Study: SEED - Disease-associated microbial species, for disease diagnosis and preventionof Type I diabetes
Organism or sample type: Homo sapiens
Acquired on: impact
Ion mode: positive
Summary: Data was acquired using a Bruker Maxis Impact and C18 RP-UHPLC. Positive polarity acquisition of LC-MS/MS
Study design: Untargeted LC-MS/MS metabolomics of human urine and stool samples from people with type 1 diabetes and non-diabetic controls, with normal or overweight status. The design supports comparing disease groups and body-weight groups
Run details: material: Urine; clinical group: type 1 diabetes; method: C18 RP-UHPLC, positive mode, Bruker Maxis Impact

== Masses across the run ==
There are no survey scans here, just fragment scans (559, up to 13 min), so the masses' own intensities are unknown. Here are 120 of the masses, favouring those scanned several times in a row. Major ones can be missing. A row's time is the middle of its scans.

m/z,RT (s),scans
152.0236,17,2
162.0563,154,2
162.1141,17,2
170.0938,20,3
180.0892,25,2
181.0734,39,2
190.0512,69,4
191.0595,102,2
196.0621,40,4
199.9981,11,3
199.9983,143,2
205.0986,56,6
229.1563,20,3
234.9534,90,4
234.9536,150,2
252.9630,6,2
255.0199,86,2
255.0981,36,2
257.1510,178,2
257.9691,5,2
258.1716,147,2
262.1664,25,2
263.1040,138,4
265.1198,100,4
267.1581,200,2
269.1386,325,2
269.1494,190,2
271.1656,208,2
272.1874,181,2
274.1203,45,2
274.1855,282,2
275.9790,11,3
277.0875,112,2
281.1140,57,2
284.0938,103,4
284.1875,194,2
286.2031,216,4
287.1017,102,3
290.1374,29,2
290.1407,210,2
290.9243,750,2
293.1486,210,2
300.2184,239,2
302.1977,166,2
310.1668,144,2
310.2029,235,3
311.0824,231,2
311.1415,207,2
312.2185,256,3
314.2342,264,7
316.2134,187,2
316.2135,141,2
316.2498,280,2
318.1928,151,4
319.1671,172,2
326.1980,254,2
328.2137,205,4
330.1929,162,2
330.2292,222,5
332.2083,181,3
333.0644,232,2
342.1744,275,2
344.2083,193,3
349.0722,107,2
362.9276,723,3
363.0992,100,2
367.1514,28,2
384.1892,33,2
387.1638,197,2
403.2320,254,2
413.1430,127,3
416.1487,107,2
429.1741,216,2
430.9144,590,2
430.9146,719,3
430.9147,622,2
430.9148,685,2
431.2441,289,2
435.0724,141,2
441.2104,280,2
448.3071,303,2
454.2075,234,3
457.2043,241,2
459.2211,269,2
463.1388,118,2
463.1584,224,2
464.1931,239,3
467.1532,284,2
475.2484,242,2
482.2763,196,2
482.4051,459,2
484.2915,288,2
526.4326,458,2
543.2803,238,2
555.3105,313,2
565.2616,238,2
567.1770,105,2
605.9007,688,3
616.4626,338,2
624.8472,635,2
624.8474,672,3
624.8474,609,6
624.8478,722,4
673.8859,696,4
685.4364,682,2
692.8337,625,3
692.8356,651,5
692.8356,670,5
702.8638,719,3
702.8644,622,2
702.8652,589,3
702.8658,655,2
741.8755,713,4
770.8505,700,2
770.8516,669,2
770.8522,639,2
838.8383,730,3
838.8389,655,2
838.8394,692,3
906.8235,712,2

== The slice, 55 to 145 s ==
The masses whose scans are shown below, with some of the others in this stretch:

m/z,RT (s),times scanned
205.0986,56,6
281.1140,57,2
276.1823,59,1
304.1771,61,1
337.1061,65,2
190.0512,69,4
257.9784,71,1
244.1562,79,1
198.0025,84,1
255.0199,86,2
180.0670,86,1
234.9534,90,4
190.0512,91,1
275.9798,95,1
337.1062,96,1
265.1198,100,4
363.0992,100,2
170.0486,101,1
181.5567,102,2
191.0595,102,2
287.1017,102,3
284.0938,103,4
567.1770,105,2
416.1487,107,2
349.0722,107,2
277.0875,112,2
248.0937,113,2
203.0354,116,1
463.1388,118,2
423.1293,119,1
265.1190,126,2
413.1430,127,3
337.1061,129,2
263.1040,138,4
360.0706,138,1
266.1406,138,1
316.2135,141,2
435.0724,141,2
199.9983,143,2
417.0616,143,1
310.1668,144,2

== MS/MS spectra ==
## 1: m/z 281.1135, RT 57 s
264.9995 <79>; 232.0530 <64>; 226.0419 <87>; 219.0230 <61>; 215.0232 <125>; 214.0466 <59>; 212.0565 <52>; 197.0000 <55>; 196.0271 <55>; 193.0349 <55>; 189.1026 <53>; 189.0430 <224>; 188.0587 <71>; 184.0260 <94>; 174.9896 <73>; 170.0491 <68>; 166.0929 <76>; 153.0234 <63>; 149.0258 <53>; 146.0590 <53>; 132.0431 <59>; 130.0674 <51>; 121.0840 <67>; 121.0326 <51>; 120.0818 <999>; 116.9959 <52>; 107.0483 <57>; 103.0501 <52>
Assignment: Ion C13H17N2O5+, likely [M+H]+ of C13H16N2O5; structure open. A better scan would help confirm this.
Possible structures for C13H16N2O5 [M+H]+ (probability): Asp-Phe, NC(CC(=O)O)C(=O)NC(Cc1ccccc1)C(=O)O: 0.21 | H-phe-asp-oh, NC(Cc1ccccc1)C(=O)NC(CC(=O)O)C(=O)O: 0.10 | beta-aspartyl-phenylalanine, NC(CC(=O)NC(Cc1ccccc1)C(=O)O)C(=O)O: 0.09 | O=C(O)NCCC(=O)NC(Cc1ccccc1)C(=O)O (in silico): 0.03 | something else: 0.57
Assigned peaks: 212.0565 = C9H10NO5+ (C4H7N lost) | 189.1026 = C11H13N2O+ (C2H4O4 lost) | 189.0430 = C10H7NO3+• | 184.0260 = C7H6NO5+ (C6H11N lost) | 120.0818 = C8H10N+ | 103.0501 = C3H7N2O2+

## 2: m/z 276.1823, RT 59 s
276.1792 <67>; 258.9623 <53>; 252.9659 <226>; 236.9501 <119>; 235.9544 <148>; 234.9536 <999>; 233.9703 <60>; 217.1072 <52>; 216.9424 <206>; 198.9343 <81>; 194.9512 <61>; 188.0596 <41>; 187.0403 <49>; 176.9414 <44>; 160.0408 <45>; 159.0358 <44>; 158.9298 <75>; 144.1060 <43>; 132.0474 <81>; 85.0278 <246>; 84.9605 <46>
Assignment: Tentative composition C13H26NO5+. Much of the strong signal is not assigned to this ion.

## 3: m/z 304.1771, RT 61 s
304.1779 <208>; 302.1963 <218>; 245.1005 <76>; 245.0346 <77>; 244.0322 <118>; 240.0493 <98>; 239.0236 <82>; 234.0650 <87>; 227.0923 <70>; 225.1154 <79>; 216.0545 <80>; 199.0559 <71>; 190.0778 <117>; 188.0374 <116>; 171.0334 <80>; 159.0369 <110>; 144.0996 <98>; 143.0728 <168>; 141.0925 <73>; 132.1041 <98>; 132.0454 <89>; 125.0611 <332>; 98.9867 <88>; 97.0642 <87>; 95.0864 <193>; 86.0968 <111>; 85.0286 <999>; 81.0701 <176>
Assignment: A weak lead: CAR 7:1;O2, C14H25NO6, [M+H]+.
Assigned peaks: 304.1779 = C14H26NO6+ (precursor) | 227.0923 = C11H15O5+ | 143.0728 = C10H9N+• | 141.0925 = C8H13O2+ | 132.0454 = C8H6NO+ | 125.0611 = C7H9O2+ | 97.0642 = C6H9O+ | 95.0864 = C7H11+ | 86.0968 = C5H12N+ | 85.0286 = C4H5O2+ | 81.0701 = C6H9+

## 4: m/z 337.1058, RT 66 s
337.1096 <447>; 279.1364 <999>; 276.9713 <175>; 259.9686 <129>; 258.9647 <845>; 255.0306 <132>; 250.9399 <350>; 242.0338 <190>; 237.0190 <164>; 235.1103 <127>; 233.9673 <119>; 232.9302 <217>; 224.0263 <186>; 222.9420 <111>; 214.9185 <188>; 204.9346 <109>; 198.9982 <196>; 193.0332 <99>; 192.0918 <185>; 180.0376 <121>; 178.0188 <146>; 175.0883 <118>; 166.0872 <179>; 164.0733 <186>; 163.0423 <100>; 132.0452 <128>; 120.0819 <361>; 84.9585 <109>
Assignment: Reads as metal adduct ion.

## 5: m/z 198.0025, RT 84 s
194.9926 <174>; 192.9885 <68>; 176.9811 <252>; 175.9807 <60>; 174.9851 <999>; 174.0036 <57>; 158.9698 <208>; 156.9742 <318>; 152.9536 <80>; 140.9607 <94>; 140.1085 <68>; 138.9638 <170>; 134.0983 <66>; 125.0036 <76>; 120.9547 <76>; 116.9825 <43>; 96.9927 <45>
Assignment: Reads as inorganic or metal-containing ion.

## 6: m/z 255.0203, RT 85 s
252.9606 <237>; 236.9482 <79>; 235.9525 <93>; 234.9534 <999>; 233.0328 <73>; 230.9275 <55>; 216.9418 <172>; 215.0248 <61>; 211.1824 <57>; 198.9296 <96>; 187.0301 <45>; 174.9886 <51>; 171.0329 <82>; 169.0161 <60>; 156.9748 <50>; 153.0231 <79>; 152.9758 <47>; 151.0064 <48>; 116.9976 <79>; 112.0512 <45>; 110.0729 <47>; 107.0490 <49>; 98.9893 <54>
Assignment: Reads as inorganic or metal-containing ion.

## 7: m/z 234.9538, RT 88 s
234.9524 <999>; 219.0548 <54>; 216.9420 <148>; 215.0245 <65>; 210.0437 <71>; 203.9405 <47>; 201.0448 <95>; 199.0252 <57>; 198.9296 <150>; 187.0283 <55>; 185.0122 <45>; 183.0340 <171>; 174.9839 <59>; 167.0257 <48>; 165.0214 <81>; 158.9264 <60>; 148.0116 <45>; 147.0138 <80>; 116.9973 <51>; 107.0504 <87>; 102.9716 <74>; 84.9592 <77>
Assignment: Reads as inorganic or metal-containing ion. A better scan would help confirm this.

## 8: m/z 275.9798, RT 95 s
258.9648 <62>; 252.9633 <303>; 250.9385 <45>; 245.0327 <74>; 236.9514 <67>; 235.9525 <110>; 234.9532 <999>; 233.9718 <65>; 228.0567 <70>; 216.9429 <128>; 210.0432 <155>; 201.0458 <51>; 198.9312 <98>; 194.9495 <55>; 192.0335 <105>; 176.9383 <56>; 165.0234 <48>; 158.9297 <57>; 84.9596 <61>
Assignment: Reads as inorganic or metal-containing ion.

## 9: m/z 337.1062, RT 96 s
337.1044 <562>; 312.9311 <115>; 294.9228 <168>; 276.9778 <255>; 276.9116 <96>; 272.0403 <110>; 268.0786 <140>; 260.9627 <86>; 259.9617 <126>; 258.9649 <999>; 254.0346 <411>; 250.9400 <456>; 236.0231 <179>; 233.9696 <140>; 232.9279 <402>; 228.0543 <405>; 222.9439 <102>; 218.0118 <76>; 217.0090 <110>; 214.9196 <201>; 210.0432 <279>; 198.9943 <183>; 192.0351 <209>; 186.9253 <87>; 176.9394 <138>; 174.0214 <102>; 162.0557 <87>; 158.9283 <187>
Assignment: Tentative composition C18H18NaO5+. This ion alone may not settle the call. Much of the strong signal is not assigned to this ion.

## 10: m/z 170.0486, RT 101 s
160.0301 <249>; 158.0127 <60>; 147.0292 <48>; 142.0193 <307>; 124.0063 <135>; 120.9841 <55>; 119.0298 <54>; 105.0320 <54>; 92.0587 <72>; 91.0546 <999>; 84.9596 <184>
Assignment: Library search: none. No formula scored well. Losses from the precursor: C2H6O to 124.0063. Fragments with one fitting formula: 91.0546 C7H7+. Often a marker: 91.0546 (benzyl or tropylium); isomers are possible.

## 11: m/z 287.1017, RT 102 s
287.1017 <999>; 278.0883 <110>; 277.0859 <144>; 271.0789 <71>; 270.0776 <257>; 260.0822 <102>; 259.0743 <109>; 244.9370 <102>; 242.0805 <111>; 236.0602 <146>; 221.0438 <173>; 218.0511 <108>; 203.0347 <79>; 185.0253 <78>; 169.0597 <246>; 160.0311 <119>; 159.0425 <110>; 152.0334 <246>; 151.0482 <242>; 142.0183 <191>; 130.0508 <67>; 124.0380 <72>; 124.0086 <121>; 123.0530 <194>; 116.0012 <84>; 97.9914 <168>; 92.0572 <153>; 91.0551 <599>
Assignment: Likely Phenylacetylglutamine, NC(=O)CCC(NC(=O)Cc1ccccc1)C(=O)O (C13H16N2O4, [M+Na]+). Class: Carboxylic acids and derivatives. A better scan would help confirm this.
Possible structures for C13H16N2O4 [M+Na]+ (probability): Phenylacetylglutamine, NC(=O)CCC(NC(=O)Cc1ccccc1)C(=O)O: 0.84 | something else: 0.16
Assigned peaks: 287.1017 = C13H16N2NaO4+ (precursor) | 242.0805 = C12H13NNaO3+ (CH3NO lost) | 203.0347 = C11H7O4+ | 169.0597 = C5H10N2NaO3+ | 159.0425 = C8H8NaO2+ | 152.0334 = C5H7NNaO3+ | 151.0482 = C5H8N2NaO2+ | 130.0508 = C5H8NO3+ from *C(CCC(N)=O)C(=O)O | 124.0380 = C4H7NNaO2+ | 123.0530 = C4H8N2NaO+ | 91.0551 = C7H7+ benzyl/tropylium

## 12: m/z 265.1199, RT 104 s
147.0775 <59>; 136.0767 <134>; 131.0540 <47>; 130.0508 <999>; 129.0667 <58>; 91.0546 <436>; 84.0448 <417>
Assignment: Elutes with scan 11, and the two masses fit one molecule, C13H16N2O4, as [M+Na]+ there and [M+H]+ here. Level 2: Phenylacetylglutamine | C13H16N2O4 | [M+H]+ | NC(=O)CCC(NC(=O)Cc1ccccc1)C(=O)O. Class: Organic acids and derivatives > Carboxylic acids and derivatives.
Assigned peaks: 147.0775 = C5H11N2O3+ from *NC(CCC(N)=O)C(=O)O | 136.0767 = C8H10NO+ from *NC(=O)Cc1ccccc1 | 130.0508 = C5H8NO3+ from *C(CCC(N)=O)C(=O)O | 129.0667 = C5H9N2O2+ | 91.0546 = C7H7+ benzyl/tropylium | 84.0448 = C4H6NO+

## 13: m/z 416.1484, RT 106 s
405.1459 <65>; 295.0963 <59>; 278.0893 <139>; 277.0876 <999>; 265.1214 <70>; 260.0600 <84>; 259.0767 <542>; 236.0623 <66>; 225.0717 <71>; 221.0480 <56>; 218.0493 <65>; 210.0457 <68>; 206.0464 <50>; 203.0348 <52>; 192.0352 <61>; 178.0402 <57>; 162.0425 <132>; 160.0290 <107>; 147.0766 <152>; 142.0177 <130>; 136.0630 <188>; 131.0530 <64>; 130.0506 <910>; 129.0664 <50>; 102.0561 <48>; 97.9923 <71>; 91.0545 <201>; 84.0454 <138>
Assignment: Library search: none. No formula scored well. Fragments with one fitting formula: 147.0766 C5H11N2O3+, 130.0506 C5H8NO3+, 91.0545 C7H7+, 84.0454 C4H6NO+. Often a marker: 91.0545 (benzyl or tropylium); isomers are possible.

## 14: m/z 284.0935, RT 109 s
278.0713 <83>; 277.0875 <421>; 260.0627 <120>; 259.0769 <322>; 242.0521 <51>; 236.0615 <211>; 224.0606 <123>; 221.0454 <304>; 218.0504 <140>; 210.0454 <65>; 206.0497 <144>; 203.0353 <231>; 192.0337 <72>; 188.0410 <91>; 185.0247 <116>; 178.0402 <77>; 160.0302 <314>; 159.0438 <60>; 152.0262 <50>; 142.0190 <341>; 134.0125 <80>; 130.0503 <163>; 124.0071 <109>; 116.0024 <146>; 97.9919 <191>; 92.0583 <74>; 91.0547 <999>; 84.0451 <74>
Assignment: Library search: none. No formula scored well. Fragments with one fitting formula: 130.0503 C5H8NO3+, 91.0547 C7H7+, 84.0451 C4H6NO+. Often a marker: 91.0547 (benzyl or tropylium); isomers are possible.

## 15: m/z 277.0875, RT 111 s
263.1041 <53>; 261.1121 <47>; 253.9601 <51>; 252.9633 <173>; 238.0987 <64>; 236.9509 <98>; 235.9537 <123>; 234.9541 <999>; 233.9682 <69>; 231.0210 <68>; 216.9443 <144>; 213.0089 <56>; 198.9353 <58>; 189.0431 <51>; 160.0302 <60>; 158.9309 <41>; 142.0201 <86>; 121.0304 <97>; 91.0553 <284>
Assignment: Reads as inorganic or metal-containing ion.

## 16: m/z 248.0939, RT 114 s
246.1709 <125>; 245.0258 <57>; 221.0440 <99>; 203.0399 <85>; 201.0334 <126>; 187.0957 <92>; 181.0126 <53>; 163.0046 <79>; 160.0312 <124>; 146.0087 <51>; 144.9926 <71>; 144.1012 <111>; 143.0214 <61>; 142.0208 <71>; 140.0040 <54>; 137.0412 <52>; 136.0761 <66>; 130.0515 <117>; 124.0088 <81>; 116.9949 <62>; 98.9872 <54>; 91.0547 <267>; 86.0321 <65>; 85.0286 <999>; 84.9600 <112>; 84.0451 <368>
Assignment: Tentative composition C13H14NO4+. A better scan would help confirm this.
Assigned peaks: 136.0761 = C8H10NO+ | 130.0515 = C5H8NO3+ | 91.0547 = C7H7+ | 85.0286 = C4H5O2+ | 84.0451 = C4H6NO+

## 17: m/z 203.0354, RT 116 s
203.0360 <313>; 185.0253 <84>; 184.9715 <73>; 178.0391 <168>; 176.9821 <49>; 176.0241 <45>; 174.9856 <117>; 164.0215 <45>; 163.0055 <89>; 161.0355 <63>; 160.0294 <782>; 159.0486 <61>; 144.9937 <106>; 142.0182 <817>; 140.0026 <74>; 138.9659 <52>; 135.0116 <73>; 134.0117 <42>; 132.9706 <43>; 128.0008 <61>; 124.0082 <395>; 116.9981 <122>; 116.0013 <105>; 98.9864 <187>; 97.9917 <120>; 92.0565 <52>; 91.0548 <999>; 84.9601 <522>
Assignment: Tentative composition C11H7O4+. Much of the strong signal is not assigned to this ion.

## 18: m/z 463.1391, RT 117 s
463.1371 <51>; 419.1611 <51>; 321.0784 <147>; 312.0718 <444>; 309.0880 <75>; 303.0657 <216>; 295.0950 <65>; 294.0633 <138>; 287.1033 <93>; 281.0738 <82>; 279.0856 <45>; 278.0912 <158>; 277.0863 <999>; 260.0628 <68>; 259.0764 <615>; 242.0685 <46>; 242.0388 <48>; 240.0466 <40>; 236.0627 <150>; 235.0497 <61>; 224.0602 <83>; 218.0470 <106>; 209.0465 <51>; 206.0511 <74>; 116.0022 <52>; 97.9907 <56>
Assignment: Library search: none. Formula candidates: C21H23N2O10+, score 0.09.

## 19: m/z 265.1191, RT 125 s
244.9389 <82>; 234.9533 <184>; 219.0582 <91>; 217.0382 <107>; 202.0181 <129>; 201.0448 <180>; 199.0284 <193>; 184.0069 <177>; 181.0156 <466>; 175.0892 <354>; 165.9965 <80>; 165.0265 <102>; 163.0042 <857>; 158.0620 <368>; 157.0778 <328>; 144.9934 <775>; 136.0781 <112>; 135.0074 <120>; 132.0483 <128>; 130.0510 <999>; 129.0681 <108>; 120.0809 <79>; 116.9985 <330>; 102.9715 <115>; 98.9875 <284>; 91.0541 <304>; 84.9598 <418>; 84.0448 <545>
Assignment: Likely Phenylacetylglutamine, NC(=O)CCC(NC(=O)Cc1ccccc1)C(=O)O (C13H16N2O4, [M+H]+). Much of the strong signal is not assigned to this ion.

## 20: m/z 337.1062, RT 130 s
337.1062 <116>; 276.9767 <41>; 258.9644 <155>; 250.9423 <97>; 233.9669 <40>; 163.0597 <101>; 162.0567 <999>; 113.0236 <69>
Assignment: Tentative composition C18H18NaO5+. This ion alone may not settle the call. Much of the strong signal is not assigned to this ion.

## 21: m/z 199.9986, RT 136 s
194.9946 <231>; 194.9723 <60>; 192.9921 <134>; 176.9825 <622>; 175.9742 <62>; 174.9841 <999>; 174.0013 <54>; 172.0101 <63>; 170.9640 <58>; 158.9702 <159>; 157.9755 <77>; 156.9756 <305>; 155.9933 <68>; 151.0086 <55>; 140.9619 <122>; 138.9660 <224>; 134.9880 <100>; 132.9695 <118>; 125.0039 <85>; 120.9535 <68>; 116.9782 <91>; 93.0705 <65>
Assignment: Reads as inorganic or metal-containing ion.

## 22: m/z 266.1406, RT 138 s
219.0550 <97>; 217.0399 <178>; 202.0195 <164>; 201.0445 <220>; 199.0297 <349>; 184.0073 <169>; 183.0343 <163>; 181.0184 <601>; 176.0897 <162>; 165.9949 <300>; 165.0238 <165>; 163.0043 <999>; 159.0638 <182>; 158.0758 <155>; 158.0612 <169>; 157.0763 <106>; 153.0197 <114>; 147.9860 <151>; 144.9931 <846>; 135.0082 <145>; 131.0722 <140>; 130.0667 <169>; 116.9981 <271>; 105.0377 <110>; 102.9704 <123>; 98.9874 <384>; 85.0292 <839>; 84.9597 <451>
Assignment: Tentative composition C14H20NO4+. Much of the strong signal is not assigned to this ion.

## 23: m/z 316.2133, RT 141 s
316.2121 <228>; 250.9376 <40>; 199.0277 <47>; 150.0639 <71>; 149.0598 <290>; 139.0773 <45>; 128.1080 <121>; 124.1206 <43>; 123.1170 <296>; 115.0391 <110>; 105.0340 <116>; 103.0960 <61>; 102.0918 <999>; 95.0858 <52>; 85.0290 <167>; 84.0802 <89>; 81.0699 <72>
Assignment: Tentative composition C16H30NO5+.
Assigned peaks: 316.2121 = C16H30NO5+ (precursor) | 149.0598 = C9H9O2+ | 139.0773 = C8H11O2+ | 128.1080 = C7H14NO+ | 123.1170 = C9H15+ | 115.0391 = C5H7O3+ | 105.0340 = C7H5O+ | 102.0918 = C5H12NO+ | 95.0858 = C7H11+ | 85.0290 = C4H5O2+ | 84.0802 = C5H10N+ | 81.0699 = C6H9+

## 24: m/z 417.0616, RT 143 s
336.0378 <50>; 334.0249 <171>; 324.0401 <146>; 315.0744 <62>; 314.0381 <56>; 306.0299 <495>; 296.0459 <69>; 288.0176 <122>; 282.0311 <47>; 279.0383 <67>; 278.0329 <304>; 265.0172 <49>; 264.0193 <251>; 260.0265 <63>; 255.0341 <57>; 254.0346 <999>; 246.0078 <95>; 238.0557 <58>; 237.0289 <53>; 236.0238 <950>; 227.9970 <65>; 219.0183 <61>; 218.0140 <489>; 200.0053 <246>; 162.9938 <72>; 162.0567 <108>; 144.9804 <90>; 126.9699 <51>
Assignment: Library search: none. Formula candidates: C15H17N2O10S+, score 0.41. Losses from the precursor: C5H7NO3 to 288.0176.

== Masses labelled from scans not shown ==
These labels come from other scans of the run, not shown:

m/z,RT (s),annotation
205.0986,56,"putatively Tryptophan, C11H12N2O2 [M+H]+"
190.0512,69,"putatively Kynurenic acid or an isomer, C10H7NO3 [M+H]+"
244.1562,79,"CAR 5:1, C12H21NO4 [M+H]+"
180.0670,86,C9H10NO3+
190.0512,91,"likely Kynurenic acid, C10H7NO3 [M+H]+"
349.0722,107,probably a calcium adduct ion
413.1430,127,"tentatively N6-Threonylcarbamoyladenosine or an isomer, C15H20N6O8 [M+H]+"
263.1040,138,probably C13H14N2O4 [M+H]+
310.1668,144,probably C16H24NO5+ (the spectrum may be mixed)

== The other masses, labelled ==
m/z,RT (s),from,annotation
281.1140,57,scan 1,probably C13H16N2O5 [M+H]+
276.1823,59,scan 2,tentatively C13H26NO5+ (the spectrum may be mixed)
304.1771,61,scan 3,"tentatively CAR 7:1;O2, C14H25NO6 [M+H]+"
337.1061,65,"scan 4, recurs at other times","probably a metal adduct ion (perhaps background, or a peak's tail)"
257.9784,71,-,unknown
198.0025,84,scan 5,probably an inorganic or metal-containing ion
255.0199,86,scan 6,probably an inorganic or metal-containing ion
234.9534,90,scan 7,probably an inorganic or metal-containing ion
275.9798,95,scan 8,probably an inorganic or metal-containing ion
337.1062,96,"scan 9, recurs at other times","tentatively C18H18NaO5+ (the spectrum may be mixed) (perhaps background, or a peak's tail)"
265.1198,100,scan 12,"putatively Phenylacetylglutamine, C13H16N2O4 [M+H]+"
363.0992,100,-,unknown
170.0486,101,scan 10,unknown
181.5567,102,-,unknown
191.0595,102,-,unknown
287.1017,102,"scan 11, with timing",probably [M+Na]+ of the molecule that gives 265.1198 (putatively Phenylacetylglutamine)
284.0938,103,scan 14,unknown
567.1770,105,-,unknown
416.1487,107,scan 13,unknown
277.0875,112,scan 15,probably an inorganic or metal-containing ion
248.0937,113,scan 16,tentatively C13H14NO4+
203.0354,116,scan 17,tentatively C11H7O4+ (the spectrum may be mixed)
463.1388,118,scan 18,unknown
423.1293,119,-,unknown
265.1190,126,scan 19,"likely Phenylacetylglutamine, C13H16N2O4 [M+H]+ (the spectrum may be mixed)"
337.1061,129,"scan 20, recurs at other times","tentatively C18H18NaO5+ (the spectrum may be mixed) (perhaps background, or a peak's tail)"
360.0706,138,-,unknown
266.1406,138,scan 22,tentatively C14H20NO4+ (the spectrum may be mixed)
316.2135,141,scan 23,tentatively C16H30NO5+
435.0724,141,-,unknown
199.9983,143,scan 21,probably an inorganic or metal-containing ion
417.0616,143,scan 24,unknown

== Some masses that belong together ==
- At 100 s, 2 masses probably come from one molecule, putatively Phenylacetylglutamine (C13H16N2O4): 265.1198 [M+H]+ and 287.1017 [M+Na]+.